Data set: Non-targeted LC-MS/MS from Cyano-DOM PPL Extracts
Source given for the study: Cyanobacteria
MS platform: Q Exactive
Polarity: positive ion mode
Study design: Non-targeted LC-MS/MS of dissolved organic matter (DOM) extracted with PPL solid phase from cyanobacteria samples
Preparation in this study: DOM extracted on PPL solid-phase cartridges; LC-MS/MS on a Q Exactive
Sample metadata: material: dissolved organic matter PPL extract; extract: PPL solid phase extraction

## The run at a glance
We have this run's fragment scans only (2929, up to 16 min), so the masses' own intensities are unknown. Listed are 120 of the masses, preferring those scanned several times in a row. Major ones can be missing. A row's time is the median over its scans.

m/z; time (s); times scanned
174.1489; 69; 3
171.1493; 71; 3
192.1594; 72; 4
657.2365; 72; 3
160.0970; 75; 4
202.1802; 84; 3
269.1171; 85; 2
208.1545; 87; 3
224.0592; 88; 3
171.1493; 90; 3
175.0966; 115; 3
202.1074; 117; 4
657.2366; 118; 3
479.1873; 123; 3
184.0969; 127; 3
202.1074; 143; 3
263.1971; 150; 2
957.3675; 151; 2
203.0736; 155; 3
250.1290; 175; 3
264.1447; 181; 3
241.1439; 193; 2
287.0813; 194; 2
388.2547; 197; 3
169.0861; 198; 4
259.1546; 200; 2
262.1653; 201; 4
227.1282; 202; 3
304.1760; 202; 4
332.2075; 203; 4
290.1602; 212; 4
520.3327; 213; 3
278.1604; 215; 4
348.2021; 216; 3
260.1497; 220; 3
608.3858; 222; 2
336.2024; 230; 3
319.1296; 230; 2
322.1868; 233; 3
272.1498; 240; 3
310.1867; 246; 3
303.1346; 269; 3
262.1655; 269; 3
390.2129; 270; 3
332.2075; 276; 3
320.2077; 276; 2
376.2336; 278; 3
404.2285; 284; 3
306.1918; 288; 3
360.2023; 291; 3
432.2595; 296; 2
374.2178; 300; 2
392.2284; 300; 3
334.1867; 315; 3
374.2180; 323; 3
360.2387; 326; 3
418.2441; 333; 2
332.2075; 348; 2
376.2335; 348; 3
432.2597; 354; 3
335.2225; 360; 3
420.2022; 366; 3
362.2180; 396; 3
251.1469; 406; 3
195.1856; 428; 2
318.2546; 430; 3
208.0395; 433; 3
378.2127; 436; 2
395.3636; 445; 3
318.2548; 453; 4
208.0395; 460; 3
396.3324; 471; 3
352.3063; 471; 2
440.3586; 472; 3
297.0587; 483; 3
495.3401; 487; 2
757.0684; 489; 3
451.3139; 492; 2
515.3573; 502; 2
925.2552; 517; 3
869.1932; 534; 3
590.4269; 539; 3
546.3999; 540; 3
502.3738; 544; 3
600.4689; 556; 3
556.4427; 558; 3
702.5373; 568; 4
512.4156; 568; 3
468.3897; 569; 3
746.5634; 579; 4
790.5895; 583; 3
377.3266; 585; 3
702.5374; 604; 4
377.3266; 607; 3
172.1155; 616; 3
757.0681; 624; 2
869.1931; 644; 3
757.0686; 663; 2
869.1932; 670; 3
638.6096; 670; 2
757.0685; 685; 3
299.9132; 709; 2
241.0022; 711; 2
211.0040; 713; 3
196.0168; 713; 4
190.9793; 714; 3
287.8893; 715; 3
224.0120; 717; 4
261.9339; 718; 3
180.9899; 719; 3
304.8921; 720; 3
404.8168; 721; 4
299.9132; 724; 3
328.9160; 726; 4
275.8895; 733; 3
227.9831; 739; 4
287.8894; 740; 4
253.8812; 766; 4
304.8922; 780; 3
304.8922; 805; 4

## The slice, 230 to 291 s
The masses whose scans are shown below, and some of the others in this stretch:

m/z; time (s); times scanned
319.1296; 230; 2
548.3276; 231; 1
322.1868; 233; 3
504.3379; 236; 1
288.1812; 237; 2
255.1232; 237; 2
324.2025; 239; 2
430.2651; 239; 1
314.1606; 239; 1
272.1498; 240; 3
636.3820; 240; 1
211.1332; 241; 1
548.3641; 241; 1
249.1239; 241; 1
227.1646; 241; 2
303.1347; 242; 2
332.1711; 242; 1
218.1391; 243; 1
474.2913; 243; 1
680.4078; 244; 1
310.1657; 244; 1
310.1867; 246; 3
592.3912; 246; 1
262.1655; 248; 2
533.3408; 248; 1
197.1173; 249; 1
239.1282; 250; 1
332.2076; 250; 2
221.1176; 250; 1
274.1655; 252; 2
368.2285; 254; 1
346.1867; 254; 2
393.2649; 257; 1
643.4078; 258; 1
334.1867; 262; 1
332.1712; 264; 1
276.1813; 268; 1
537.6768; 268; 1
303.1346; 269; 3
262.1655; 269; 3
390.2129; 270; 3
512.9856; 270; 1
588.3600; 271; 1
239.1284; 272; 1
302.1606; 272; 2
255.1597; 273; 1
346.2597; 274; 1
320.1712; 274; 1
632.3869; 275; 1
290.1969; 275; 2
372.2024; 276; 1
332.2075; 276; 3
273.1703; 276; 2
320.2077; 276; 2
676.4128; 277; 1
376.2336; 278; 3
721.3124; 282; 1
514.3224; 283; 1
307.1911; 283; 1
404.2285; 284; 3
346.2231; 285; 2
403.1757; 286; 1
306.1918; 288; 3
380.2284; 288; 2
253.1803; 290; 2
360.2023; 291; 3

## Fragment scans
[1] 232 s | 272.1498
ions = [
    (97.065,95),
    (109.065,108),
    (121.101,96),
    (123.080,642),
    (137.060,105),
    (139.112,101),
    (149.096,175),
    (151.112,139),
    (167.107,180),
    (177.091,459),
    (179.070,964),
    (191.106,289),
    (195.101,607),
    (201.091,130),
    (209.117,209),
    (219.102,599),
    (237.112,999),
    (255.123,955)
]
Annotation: The ion is C13H22NO5+.
Peak formulas, by exact mass:
  97.065 C6H9O+
  109.065 C7H9O+
  121.101 C9H13+
  123.080 C8H11O+
  137.060 C8H9O2+
  139.112 C9H15O+
  149.096 C10H13O+
  151.112 C10H15O+
  167.107 C10H15O2+
  177.091 C11H13O2+
  179.070 C10H11O3+
  191.106 C12H15O2+
  195.101 C11H15O3+ (loss of C2H7NO2)
  201.091 C13H13O2+
  209.117 C12H17O3+ (loss of CH5NO2)
  219.102 C13H15O3+ (loss of 2 H2O + NH3)
  237.112 C13H17O4+ (loss of H2O + NH3)
  255.123 C13H19O5+ (loss of NH3)

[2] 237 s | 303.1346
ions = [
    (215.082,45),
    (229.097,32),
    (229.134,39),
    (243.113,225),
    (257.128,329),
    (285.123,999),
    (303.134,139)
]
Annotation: Likely formula C16H18N2O4 ([M+H]+, ion C16H19N2O4+).
Peak formulas, by exact mass:
  215.082 C12H11N2O2+ (loss of C4H8O2)
  243.113 C14H15N2O2+ (loss of C2H4O2)
  257.128 C15H17N2O2+ (loss of CH2O2)
  285.123 C16H17N2O3+ (loss of H2O)
  303.134 C16H19N2O4+ (precursor)
Structure candidates for C16H18N2O4 [M+H]+, most likely first:
  C=CC1=C(C)C(=CC2=C(C)C(CCC(=O)O)C(=O)N2)NC1=O: 0.38
  C=CC1=C(C)C(=O)NC1=CC1=C(C)C(CCC(=O)O)C(=O)N1: 0.35
  something else: 0.27

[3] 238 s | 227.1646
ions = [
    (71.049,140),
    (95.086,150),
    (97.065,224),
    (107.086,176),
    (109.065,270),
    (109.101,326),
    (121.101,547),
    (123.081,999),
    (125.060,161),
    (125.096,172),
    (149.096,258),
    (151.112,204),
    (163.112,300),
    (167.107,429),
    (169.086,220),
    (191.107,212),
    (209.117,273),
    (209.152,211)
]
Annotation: Likely formula C13H22O3 ([M+H]+, ion C13H23O3+).
Peak formulas, by exact mass:
  71.049 C4H7O+
  95.086 C7H11+
  97.065 C6H9O+
  107.086 C8H11+
  109.065 C7H9O+
  109.101 C8H13+
  121.101 C9H13+
  123.081 C8H11O+
  125.060 C7H9O2+
  125.096 C8H13O+
  149.096 C10H13O+
  151.112 C10H15O+ (loss of C3H8O2)
  163.112 C11H15O+
  167.107 C10H15O2+ (loss of C3H8O)
  169.086 C9H13O3+ (loss of C4H10)

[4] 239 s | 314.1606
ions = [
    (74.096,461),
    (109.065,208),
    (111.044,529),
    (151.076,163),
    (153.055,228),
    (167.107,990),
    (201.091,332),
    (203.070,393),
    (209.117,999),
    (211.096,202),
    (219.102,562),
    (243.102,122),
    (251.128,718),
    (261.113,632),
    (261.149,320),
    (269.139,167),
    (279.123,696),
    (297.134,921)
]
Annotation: The ion is C15H24NO6+.
Peak formulas, by exact mass:
  109.065 C7H9O+
  111.044 C6H7O2+
  151.076 C9H11O2+
  153.055 C8H9O3+
  167.107 C10H15O2+
  201.091 C13H13O2+
  203.070 C12H11O3+
  209.117 C12H17O3+
  211.096 C11H15O4+
  219.102 C13H15O3+
  243.102 C15H15O3+
  251.128 C14H19O4+ (loss of CH5NO2)
  261.113 C15H17O4+ (loss of 2 H2O + NH3)
  269.139 C14H21O5+ (loss of CH3NO)
  279.123 C15H19O5+ (loss of H2O + NH3)
  297.134 C15H21O6+ (loss of NH3)

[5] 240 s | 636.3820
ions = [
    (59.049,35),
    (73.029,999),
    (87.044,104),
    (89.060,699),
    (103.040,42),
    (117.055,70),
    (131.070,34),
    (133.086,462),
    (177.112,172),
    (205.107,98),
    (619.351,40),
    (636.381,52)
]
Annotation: Likely formula C27H54O15 ([M+NH4]+, ion C27H58NO15+).
Peak formulas, by exact mass:
  73.029 C3H5O2+
  87.044 C4H7O2+
  89.060 C4H9O2+
  103.040 C4H7O3+
  117.055 C5H9O3+
  133.086 C6H13O3+
  177.112 C8H17O4+
  205.107 C9H17O5+
  619.351 C27H55O15+ (loss of NH3)
  636.381 C27H58NO15+ (precursor)
Structure candidates for C27H54O15 [M+NH4]+, most likely first:
  O=C(O)CCOCCOCCOCCOCCOCCOCCOCCOCCOCCOCCOCCOCCO: 0.16
  O=COCCOCCOCCOCCOCCOCCOCCOCCOCCOCCOCCOCCOCCO (in silico): 0.11
  COC(=O)COCCOCCOCCOCCOCCOCCOCCOCCOCCOCCOCCOCCO: 0.07
  something else: 0.66

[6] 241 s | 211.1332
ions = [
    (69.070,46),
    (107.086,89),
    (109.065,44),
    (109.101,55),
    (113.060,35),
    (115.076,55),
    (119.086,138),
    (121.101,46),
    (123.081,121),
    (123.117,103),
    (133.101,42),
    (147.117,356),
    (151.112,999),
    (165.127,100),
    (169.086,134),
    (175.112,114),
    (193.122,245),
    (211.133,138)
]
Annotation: The ion is C12H19O3+.
Peak formulas, by exact mass:
  69.070 C5H9+
  107.086 C8H11+
  109.065 C7H9O+
  109.101 C8H13+
  115.076 C6H11O2+ (loss of C6H8O)
  119.086 C9H11+ (loss of C3H8O3)
  121.101 C9H13+ (loss of C3H6O3)
  123.081 C8H11O+ (loss of C4H8O2)
  123.117 C9H15+ (loss of C3H4O3)
  133.101 C10H13+ (loss of C2H6O3)
  147.117 C11H15+ (loss of CH2O2 + H2O)
  151.112 C10H15O+ (loss of C2H4O2)
  165.127 C11H17O+ (loss of CH2O2)
  169.086 C9H13O3+ (loss of C3H6)
  175.112 C12H15O+ (loss of 2 H2O)
  193.122 C12H17O2+ (loss of H2O)
  211.133 C12H19O3+ (precursor)

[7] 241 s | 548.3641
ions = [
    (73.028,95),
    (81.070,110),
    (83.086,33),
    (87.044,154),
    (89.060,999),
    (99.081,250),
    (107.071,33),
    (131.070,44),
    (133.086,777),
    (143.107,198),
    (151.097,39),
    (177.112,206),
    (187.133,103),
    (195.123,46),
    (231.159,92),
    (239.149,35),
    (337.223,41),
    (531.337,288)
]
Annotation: Likely formula C24H50O12 ([M+NH4]+, ion C24H54NO12+).
Peak formulas, by exact mass:
  73.028 C3H5O2+
  81.070 C6H9+
  87.044 C4H7O2+
  89.060 C4H9O2+
  99.081 C6H11O+
  131.070 C6H11O3+
  133.086 C6H13O3+
  143.107 C8H15O2+
  177.112 C8H17O4+
  187.133 C10H19O3+
  195.123 C8H19O5+
  231.159 C12H23O4+
  531.337 C24H51O12+ (loss of NH3)

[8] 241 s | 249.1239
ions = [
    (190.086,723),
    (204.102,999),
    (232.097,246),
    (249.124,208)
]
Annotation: Likely formula C13H16N2O3 ([M+H]+, ion C13H17N2O3+).
Peak formulas, by exact mass:
  190.086 C11H12NO2+ (loss of C2H5NO)
  204.102 C12H14NO2+ (loss of CH3NO)
  232.097 C13H14NO3+ (loss of NH3)
  249.124 C13H17N2O3+ (precursor)
Structure candidates for C13H16N2O3 [M+H]+, most likely first:
  2-(5-methoxy-1,3-dimethyl-2-oxoindol-3-yl)acetamide, COc1ccc2c(c1)C(C)(CC(N)=O)C(=O)N2C: 0.30
  something else: 0.70

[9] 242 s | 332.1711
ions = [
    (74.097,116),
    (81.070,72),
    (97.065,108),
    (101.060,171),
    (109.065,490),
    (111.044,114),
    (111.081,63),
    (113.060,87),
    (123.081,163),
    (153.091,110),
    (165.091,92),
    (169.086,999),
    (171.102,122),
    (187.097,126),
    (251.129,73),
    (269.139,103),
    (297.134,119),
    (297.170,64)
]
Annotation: Likely formula C15H22O7 ([M+NH4]+, ion C15H26NO7+).
Peak formulas, by exact mass:
  81.070 C6H9+
  97.065 C6H9O+
  101.060 C5H9O2+
  109.065 C7H9O+
  111.044 C6H7O2+
  111.081 C7H11O+
  113.060 C6H9O2+
  123.081 C8H11O+
  153.091 C9H13O2+
  165.091 C10H13O2+
  169.086 C9H13O3+
  171.102 C9H15O3+
  187.097 C9H15O4+
  251.129 C14H19O4+
  269.139 C14H21O5+ (loss of CH5NO2)
  297.134 C15H21O6+ (loss of H2O + NH3)

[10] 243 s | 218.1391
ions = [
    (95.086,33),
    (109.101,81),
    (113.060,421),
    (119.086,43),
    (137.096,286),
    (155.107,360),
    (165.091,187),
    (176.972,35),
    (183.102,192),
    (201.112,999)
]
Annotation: The ion is C10H20NO4+.
Peak formulas, by exact mass:
  109.101 C8H13+
  113.060 C6H9O2+
  119.086 C9H11+
  137.096 C9H13O+
  155.107 C9H15O2+ (loss of CH5NO2)
  165.091 C10H13O2+ (loss of 2 H2O + NH3)
  183.102 C10H15O3+ (loss of H2O + NH3)
  201.112 C10H17O4+ (loss of NH3)

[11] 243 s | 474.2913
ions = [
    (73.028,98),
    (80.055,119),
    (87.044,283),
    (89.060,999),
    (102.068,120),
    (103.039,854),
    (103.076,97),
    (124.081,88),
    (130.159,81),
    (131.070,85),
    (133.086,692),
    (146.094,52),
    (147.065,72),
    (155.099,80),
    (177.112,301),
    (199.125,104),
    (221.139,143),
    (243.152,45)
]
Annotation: Likely formula C20H40O11 ([M+NH4]+, ion C20H44NO11+).
Peak formulas, by exact mass:
  73.028 C3H5O2+
  87.044 C4H7O2+
  89.060 C4H9O2+
  103.039 C4H7O3+
  103.076 C5H11O2+
  131.070 C6H11O3+
  133.086 C6H13O3+
  147.065 C6H11O4+
  177.112 C8H17O4+
  221.139 C10H21O5+
Structure candidates for C20H40O11 [M+NH4]+, most likely first:
  CCOC(=O)COCCOCCOCCOCCOCCOCCOCCOCCO (in silico): 0.19
  something else: 0.81

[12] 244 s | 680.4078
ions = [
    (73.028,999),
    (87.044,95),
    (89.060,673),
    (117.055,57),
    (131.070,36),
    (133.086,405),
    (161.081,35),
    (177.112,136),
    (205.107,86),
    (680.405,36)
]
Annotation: Likely formula C29H58O16 ([M+NH4]+, ion C29H62NO16+). Class: Carboxylic acids and derivatives.
Peak formulas, by exact mass:
  73.028 C3H5O2+
  87.044 C4H7O2+
  89.060 C4H9O2+
  117.055 C5H9O3+
  133.086 C6H13O3+
  177.112 C8H17O4+
  205.107 C9H17O5+
  680.405 C29H62NO16+ (precursor)
Structure candidates for C29H58O16 [M+NH4]+, most likely first:
  O=COCCOCCOCCOCCOCCOCCOCCOCCOCCOCCOCCOCCOCCOCCO (in silico): 0.18
  O=C(O)CCOCCOCCOCCOCCOCCOCCOCCOCCOCCOCCOCCOCCOCCO: 0.07
  COC(=O)COCCOCCOCCOCCOCCOCCOCCOCCOCCOCCOCCOCCOCCO: 0.04
  something else: 0.71

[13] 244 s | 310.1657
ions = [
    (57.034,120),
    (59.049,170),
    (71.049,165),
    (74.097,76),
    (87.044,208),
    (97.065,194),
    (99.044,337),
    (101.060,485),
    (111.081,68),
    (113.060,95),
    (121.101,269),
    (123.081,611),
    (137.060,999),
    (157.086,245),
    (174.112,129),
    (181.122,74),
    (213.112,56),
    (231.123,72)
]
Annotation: The ion is C16H24NO5+. Class: Phenols.
Peak formulas, by exact mass:
  57.034 C3H5O+
  59.049 C3H7O+
  71.049 C4H7O+
  74.097 C4H12N+
  87.044 C4H7O2+
  97.065 C6H9O+
  99.044 C5H7O2+
  101.060 C5H9O2+
  111.081 C7H11O+
  113.060 C6H9O2+
  121.101 C9H13+
  123.081 C8H11O+
  137.060 C8H9O2+
  157.086 C8H13O3+
  174.112 C8H16NO3+
  181.122 C11H17O2+
  213.112 C11H17O4+ (loss of C5H7NO)
  231.123 C11H19O5+ (loss of C5H5N)

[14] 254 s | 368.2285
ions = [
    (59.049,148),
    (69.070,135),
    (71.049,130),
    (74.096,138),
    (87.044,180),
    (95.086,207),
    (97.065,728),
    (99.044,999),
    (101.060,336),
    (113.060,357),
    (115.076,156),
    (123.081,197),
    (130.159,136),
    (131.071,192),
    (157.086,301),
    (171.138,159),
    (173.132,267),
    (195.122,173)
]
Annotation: Likely formula C16H30O8 ([M+NH4]+, ion C16H34NO8+).
Peak formulas, by exact mass:
  59.049 C3H7O+
  69.070 C5H9+
  71.049 C4H7O+
  87.044 C4H7O2+
  95.086 C7H11+
  97.065 C6H9O+
  99.044 C5H7O2+
  101.060 C5H9O2+
  113.060 C6H9O2+
  115.076 C6H11O2+
  123.081 C8H11O+
  131.071 C6H11O3+
  157.086 C8H13O3+
  171.138 C10H19O2+
  173.132 C13H17+
  195.122 C8H19O5+

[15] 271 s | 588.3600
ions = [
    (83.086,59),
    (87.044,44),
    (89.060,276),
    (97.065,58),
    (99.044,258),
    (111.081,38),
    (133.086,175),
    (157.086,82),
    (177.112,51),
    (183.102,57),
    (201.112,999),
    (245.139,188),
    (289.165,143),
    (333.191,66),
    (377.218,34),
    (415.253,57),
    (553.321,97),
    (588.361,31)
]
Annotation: Likely formula C26H50O13 ([M+NH4]+, ion C26H54NO13+).
Peak formulas, by exact mass:
  83.086 C6H11+
  87.044 C4H7O2+
  89.060 C4H9O2+
  97.065 C6H9O+
  99.044 C5H7O2+
  133.086 C6H13O3+
  157.086 C8H13O3+
  177.112 C8H17O4+
  183.102 C10H15O3+
  201.112 C10H17O4+
  245.139 C12H21O5+
  289.165 C14H25O6+
  415.253 C18H39O10+
  553.321 C26H49O12+ (loss of H2O + NH3)
  588.361 C26H54NO13+ (precursor)
Structure candidates for C26H50O13 [M+NH4]+, most likely first:
  O=C(CCCCCCC(=O)OCCOCCOCCOCCOCCO)OCCOCCOCCOCCO (in silico): 0.19
  something else: 0.81

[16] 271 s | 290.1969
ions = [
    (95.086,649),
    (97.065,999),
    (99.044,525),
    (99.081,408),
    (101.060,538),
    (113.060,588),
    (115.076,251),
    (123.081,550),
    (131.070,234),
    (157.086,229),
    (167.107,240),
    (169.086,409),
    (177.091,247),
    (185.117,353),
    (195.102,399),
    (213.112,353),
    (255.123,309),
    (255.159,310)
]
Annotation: Likely formula C14H24O5 ([M+NH4]+, ion C14H28NO5+).
Peak formulas, by exact mass:
  95.086 C7H11+
  97.065 C6H9O+
  99.044 C5H7O2+
  99.081 C6H11O+
  101.060 C5H9O2+
  113.060 C6H9O2+
  115.076 C6H11O2+
  123.081 C8H11O+
  131.070 C6H11O3+
  157.086 C8H13O3+
  177.091 C11H13O2+
  185.117 C10H17O3+
  195.102 C11H15O3+
  213.112 C11H17O4+
  255.159 C14H23O4+ (loss of H2O + NH3)

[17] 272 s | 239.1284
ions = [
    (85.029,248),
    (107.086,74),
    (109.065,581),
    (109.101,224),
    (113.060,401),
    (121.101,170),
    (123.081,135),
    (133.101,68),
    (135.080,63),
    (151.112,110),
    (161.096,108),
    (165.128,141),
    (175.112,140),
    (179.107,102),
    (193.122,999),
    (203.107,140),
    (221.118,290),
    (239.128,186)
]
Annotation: The ion is C13H19O4+.
Peak formulas, by exact mass:
  85.029 C4H5O2+
  107.086 C8H11+
  109.065 C7H9O+
  109.101 C8H13+
  113.060 C6H9O2+
  121.101 C9H13+
  123.081 C8H11O+
  133.101 C10H13+
  135.080 C9H11O+
  151.112 C10H15O+ (loss of C3H4O3)
  161.096 C11H13O+ (loss of C2H6O3)
  165.128 C11H17O+ (loss of C2H2O3)
  175.112 C12H15O+ (loss of CH2O2 + H2O)
  179.107 C11H15O2+ (loss of C2H4O2)
  193.122 C12H17O2+ (loss of CH2O2)
  203.107 C13H15O2+ (loss of 2 H2O)
  221.118 C13H17O3+ (loss of H2O)
  239.128 C13H19O4+ (precursor)

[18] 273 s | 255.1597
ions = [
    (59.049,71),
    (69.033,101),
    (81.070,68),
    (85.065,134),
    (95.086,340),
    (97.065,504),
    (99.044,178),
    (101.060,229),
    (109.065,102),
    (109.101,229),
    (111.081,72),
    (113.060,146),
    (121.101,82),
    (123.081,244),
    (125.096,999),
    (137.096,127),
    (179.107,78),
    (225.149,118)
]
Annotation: Appears at about the same time as scan 16, and the two masses fit one molecule, C14H24O5, as [M+NH4]+ there and [M+H-H2O]+ here. So this ion is probably C14H23O4+.
Peak formulas, by exact mass:
  59.049 C3H7O+
  69.033 C4H5O+
  81.070 C6H9+
  85.065 C5H9O+
  95.086 C7H11+
  97.065 C6H9O+
  99.044 C5H7O2+
  101.060 C5H9O2+
  109.065 C7H9O+
  109.101 C8H13+
  111.081 C7H11O+
  113.060 C6H9O2+
  121.101 C9H13+
  123.081 C8H11O+
  125.096 C8H13O+
  137.096 C9H13O+
  179.107 C11H15O2+ (loss of C3H8O2)
  225.149 C13H21O3+ (loss of CH2O)

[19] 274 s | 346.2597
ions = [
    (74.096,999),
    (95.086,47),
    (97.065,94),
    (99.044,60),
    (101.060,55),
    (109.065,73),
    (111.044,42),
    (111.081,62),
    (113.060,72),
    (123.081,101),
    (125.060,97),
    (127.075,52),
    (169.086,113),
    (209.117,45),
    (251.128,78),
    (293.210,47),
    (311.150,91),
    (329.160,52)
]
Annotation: The ion is C18H36NO5+.
Peak formulas, by exact mass:
  95.086 C7H11+
  97.065 C6H9O+
  99.044 C5H7O2+
  101.060 C5H9O2+
  109.065 C7H9O+
  111.044 C6H7O2+
  111.081 C7H11O+
  113.060 C6H9O2+
  123.081 C8H11O+
  125.060 C7H9O2+
  127.075 C7H11O2+
  169.086 C9H13O3+
  293.210 C18H29O3+ (loss of 2 H2O + NH3)

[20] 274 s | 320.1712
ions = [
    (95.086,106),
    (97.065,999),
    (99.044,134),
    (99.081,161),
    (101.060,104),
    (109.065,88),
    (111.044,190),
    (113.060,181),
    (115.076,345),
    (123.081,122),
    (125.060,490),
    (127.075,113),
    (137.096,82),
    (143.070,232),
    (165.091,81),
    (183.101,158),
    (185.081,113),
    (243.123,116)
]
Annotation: Likely formula C14H22O7 ([M+NH4]+, ion C14H26NO7+).
Peak formulas, by exact mass:
  95.086 C7H11+
  97.065 C6H9O+
  99.044 C5H7O2+
  99.081 C6H11O+
  101.060 C5H9O2+
  109.065 C7H9O+
  111.044 C6H7O2+
  113.060 C6H9O2+
  115.076 C6H11O2+
  123.081 C8H11O+
  125.060 C7H9O2+
  127.075 C7H11O2+
  137.096 C9H13O+
  143.070 C7H11O3+
  165.091 C10H13O2+
  183.101 C10H15O3+
  185.081 C9H13O4+
  243.123 C12H19O5+ (loss of C2H7NO2)

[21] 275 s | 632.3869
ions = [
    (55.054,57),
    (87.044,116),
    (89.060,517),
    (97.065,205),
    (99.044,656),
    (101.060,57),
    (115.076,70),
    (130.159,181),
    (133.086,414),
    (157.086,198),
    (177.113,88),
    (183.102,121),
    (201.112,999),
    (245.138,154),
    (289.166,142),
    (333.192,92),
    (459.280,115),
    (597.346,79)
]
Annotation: Likely formula C28H54O14 ([M+NH4]+, ion C28H58NO14+).
Peak formulas, by exact mass:
  55.054 C4H7+
  87.044 C4H7O2+
  89.060 C4H9O2+
  97.065 C6H9O+
  99.044 C5H7O2+
  101.060 C5H9O2+
  115.076 C6H11O2+
  133.086 C6H13O3+
  157.086 C8H13O3+
  177.113 C8H17O4+
  183.102 C10H15O3+
  201.112 C10H17O4+
  245.138 C12H21O5+
  289.166 C14H25O6+
  333.192 C16H29O7+
  459.280 C20H43O11+
  597.346 C28H53O13+ (loss of H2O + NH3)
Structure candidates for C28H54O14 [M+NH4]+, most likely first:
  O=C(CCCCCCC(=O)OCCOCCOCCOCCOCCO)OCCOCCOCCOCCOCCO (in silico): 0.13
  O=C(O)CCCCCCC(=O)OCCOCCOCCOCCOCCOCCOCCOCCOCCOCCO (in silico): 0.06
  something else: 0.81

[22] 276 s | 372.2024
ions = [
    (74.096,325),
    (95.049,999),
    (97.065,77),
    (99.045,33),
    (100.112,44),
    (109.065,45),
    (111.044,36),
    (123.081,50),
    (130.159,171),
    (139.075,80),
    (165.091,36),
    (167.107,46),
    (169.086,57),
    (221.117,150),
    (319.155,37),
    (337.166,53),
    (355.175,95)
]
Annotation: The ion is C18H30NO7+.
Peak formulas, by exact mass:
  95.049 C6H7O+
  97.065 C6H9O+
  109.065 C7H9O+
  123.081 C8H11O+
  139.075 C8H11O2+
  167.107 C10H15O2+
  169.086 C9H13O3+
  221.117 C13H17O3+
  337.166 C18H25O6+ (loss of H2O + NH3)
  355.175 C18H27O7+ (loss of NH3)

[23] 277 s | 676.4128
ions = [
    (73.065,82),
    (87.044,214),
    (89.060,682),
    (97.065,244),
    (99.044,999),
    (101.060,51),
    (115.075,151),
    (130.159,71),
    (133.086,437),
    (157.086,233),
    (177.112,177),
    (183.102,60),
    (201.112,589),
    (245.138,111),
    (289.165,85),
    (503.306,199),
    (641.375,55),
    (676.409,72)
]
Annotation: Low-mass fragments fit 130.159 C8H20N+, 89.060 C4H9O2+, 87.044 C4H7O2+. Possible markers: 89.060 (polyethylene glycol unit). Formula candidates: C30H62NO15+, score 0.08.

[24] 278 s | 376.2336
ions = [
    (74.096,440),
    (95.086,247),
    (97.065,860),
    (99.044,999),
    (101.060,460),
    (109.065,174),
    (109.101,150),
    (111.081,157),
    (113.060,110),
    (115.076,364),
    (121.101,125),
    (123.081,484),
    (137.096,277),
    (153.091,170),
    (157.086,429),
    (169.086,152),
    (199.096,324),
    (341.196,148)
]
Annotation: The ion is C18H34NO7+.
Peak formulas, by exact mass:
  95.086 C7H11+
  97.065 C6H9O+
  99.044 C5H7O2+
  101.060 C5H9O2+
  109.065 C7H9O+
  109.101 C8H13+
  111.081 C7H11O+
  113.060 C6H9O2+
  115.076 C6H11O2+
  121.101 C9H13+
  123.081 C8H11O+
  137.096 C9H13O+
  153.091 C9H13O2+
  157.086 C8H13O3+
  169.086 C9H13O3+
  199.096 C10H15O4+
  341.196 C18H29O6+ (loss of H2O + NH3)

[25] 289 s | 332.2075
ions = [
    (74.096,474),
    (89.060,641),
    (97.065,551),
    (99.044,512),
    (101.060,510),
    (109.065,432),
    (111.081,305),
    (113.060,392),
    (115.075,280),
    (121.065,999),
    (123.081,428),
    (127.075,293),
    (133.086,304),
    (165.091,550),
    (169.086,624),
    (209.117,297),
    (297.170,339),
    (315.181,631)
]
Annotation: The ion is C16H30NO6+.
Peak formulas, by exact mass:
  89.060 C4H9O2+
  97.065 C6H9O+
  99.044 C5H7O2+
  101.060 C5H9O2+
  109.065 C7H9O+
  111.081 C7H11O+
  113.060 C6H9O2+
  115.075 C6H11O2+
  121.065 C8H9O+
  123.081 C8H11O+
  127.075 C7H11O2+
  133.086 C6H13O3+
  165.091 C10H13O2+
  169.086 C9H13O3+
  297.170 C16H25O5+ (loss of H2O + NH3)
  315.181 C16H27O6+ (loss of NH3)

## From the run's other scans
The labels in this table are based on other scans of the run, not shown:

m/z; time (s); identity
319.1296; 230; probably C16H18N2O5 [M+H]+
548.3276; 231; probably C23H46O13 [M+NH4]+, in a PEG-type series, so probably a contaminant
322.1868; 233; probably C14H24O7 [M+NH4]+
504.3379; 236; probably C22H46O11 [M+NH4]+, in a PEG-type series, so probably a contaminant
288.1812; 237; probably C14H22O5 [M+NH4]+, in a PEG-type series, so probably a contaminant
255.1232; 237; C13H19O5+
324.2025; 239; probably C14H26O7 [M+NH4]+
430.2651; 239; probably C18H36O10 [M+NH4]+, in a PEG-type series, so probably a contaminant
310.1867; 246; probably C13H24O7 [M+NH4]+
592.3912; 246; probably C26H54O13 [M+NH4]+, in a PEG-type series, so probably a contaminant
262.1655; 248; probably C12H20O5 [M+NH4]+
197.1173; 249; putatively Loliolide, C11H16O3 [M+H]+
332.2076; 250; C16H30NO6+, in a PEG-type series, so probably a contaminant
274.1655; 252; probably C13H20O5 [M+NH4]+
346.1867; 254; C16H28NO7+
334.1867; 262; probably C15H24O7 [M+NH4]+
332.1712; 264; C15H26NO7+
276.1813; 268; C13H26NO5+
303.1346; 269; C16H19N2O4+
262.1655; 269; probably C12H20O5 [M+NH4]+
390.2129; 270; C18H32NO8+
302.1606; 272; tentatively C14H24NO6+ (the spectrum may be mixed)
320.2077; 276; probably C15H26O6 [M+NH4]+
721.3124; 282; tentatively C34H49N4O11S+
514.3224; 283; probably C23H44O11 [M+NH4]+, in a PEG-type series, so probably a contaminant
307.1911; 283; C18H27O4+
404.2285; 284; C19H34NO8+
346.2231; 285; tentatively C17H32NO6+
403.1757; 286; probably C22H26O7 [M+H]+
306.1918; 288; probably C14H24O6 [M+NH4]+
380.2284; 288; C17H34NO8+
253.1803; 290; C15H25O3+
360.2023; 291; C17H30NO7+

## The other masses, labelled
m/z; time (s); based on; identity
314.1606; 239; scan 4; C15H24NO6+
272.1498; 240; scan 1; C13H22NO5+
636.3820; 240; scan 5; probably C27H54O15 [M+NH4]+, in a PEG-type series, so probably a contaminant
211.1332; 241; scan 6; C12H19O3+
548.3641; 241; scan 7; probably C24H50O12 [M+NH4]+, in a PEG-type series, so probably a contaminant
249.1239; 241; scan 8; probably C13H16N2O3 [M+H]+
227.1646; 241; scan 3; probably C13H22O3 [M+H]+
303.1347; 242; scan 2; probably C16H18N2O4 [M+H]+
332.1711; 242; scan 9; probably C15H22O7 [M+NH4]+
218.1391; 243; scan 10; C10H20NO4+
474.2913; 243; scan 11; probably C20H40O11 [M+NH4]+, in a PEG-type series, so probably a contaminant
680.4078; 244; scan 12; probably C29H58O16 [M+NH4]+, in a PEG-type series, so probably a contaminant
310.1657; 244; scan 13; C16H24NO5+
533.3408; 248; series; probably an ethoxylated polymer, in a series with steps of C2H4O
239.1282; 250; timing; probably [M+H-H2O]+ of the molecule that gives 274.1655 (C13H20O5)
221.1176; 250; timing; probably [M+H-2H2O]+ of the molecule that gives 274.1655 (C13H20O5)
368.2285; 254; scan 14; probably C16H30O8 [M+NH4]+
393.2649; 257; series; probably an ethoxylated polymer, in a series with steps of C2H4O
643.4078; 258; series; probably an ethoxylated polymer, in a series with steps of C2H4O
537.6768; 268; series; probably an ethoxylated polymer, in a series with steps of C2H4O
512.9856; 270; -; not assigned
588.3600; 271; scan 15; probably C26H50O13 [M+NH4]+
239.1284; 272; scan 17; C13H19O4+
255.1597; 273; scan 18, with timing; probably [M+H-H2O]+ of the molecule that gives 290.1969 (C14H24O5)
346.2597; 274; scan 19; C18H36NO5+
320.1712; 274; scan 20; probably C14H22O7 [M+NH4]+
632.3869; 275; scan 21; probably C28H54O14 [M+NH4]+
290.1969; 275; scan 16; probably C14H24O5 [M+NH4]+
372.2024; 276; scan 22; C18H30NO7+
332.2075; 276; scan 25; C16H30NO6+, in a PEG-type series, so probably a contaminant
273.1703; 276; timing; probably [M+H]+ of the molecule that gives 290.1969 (C14H24O5)
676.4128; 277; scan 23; not assigned
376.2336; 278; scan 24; C18H34NO7+, in a PEG-type series, so probably a contaminant

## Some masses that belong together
- At 252 s, 3 masses probably come from one molecule, C13H20O5: 274.1655 [M+NH4]+, 239.1282 [M+H-H2O]+ and 221.1176 [M+H-2H2O]+.
- At 275 s, 3 masses probably come from one molecule, C14H24O5: 290.1969 [M+NH4]+, 273.1703 [M+H]+ and 255.1597 [M+H-H2O]+.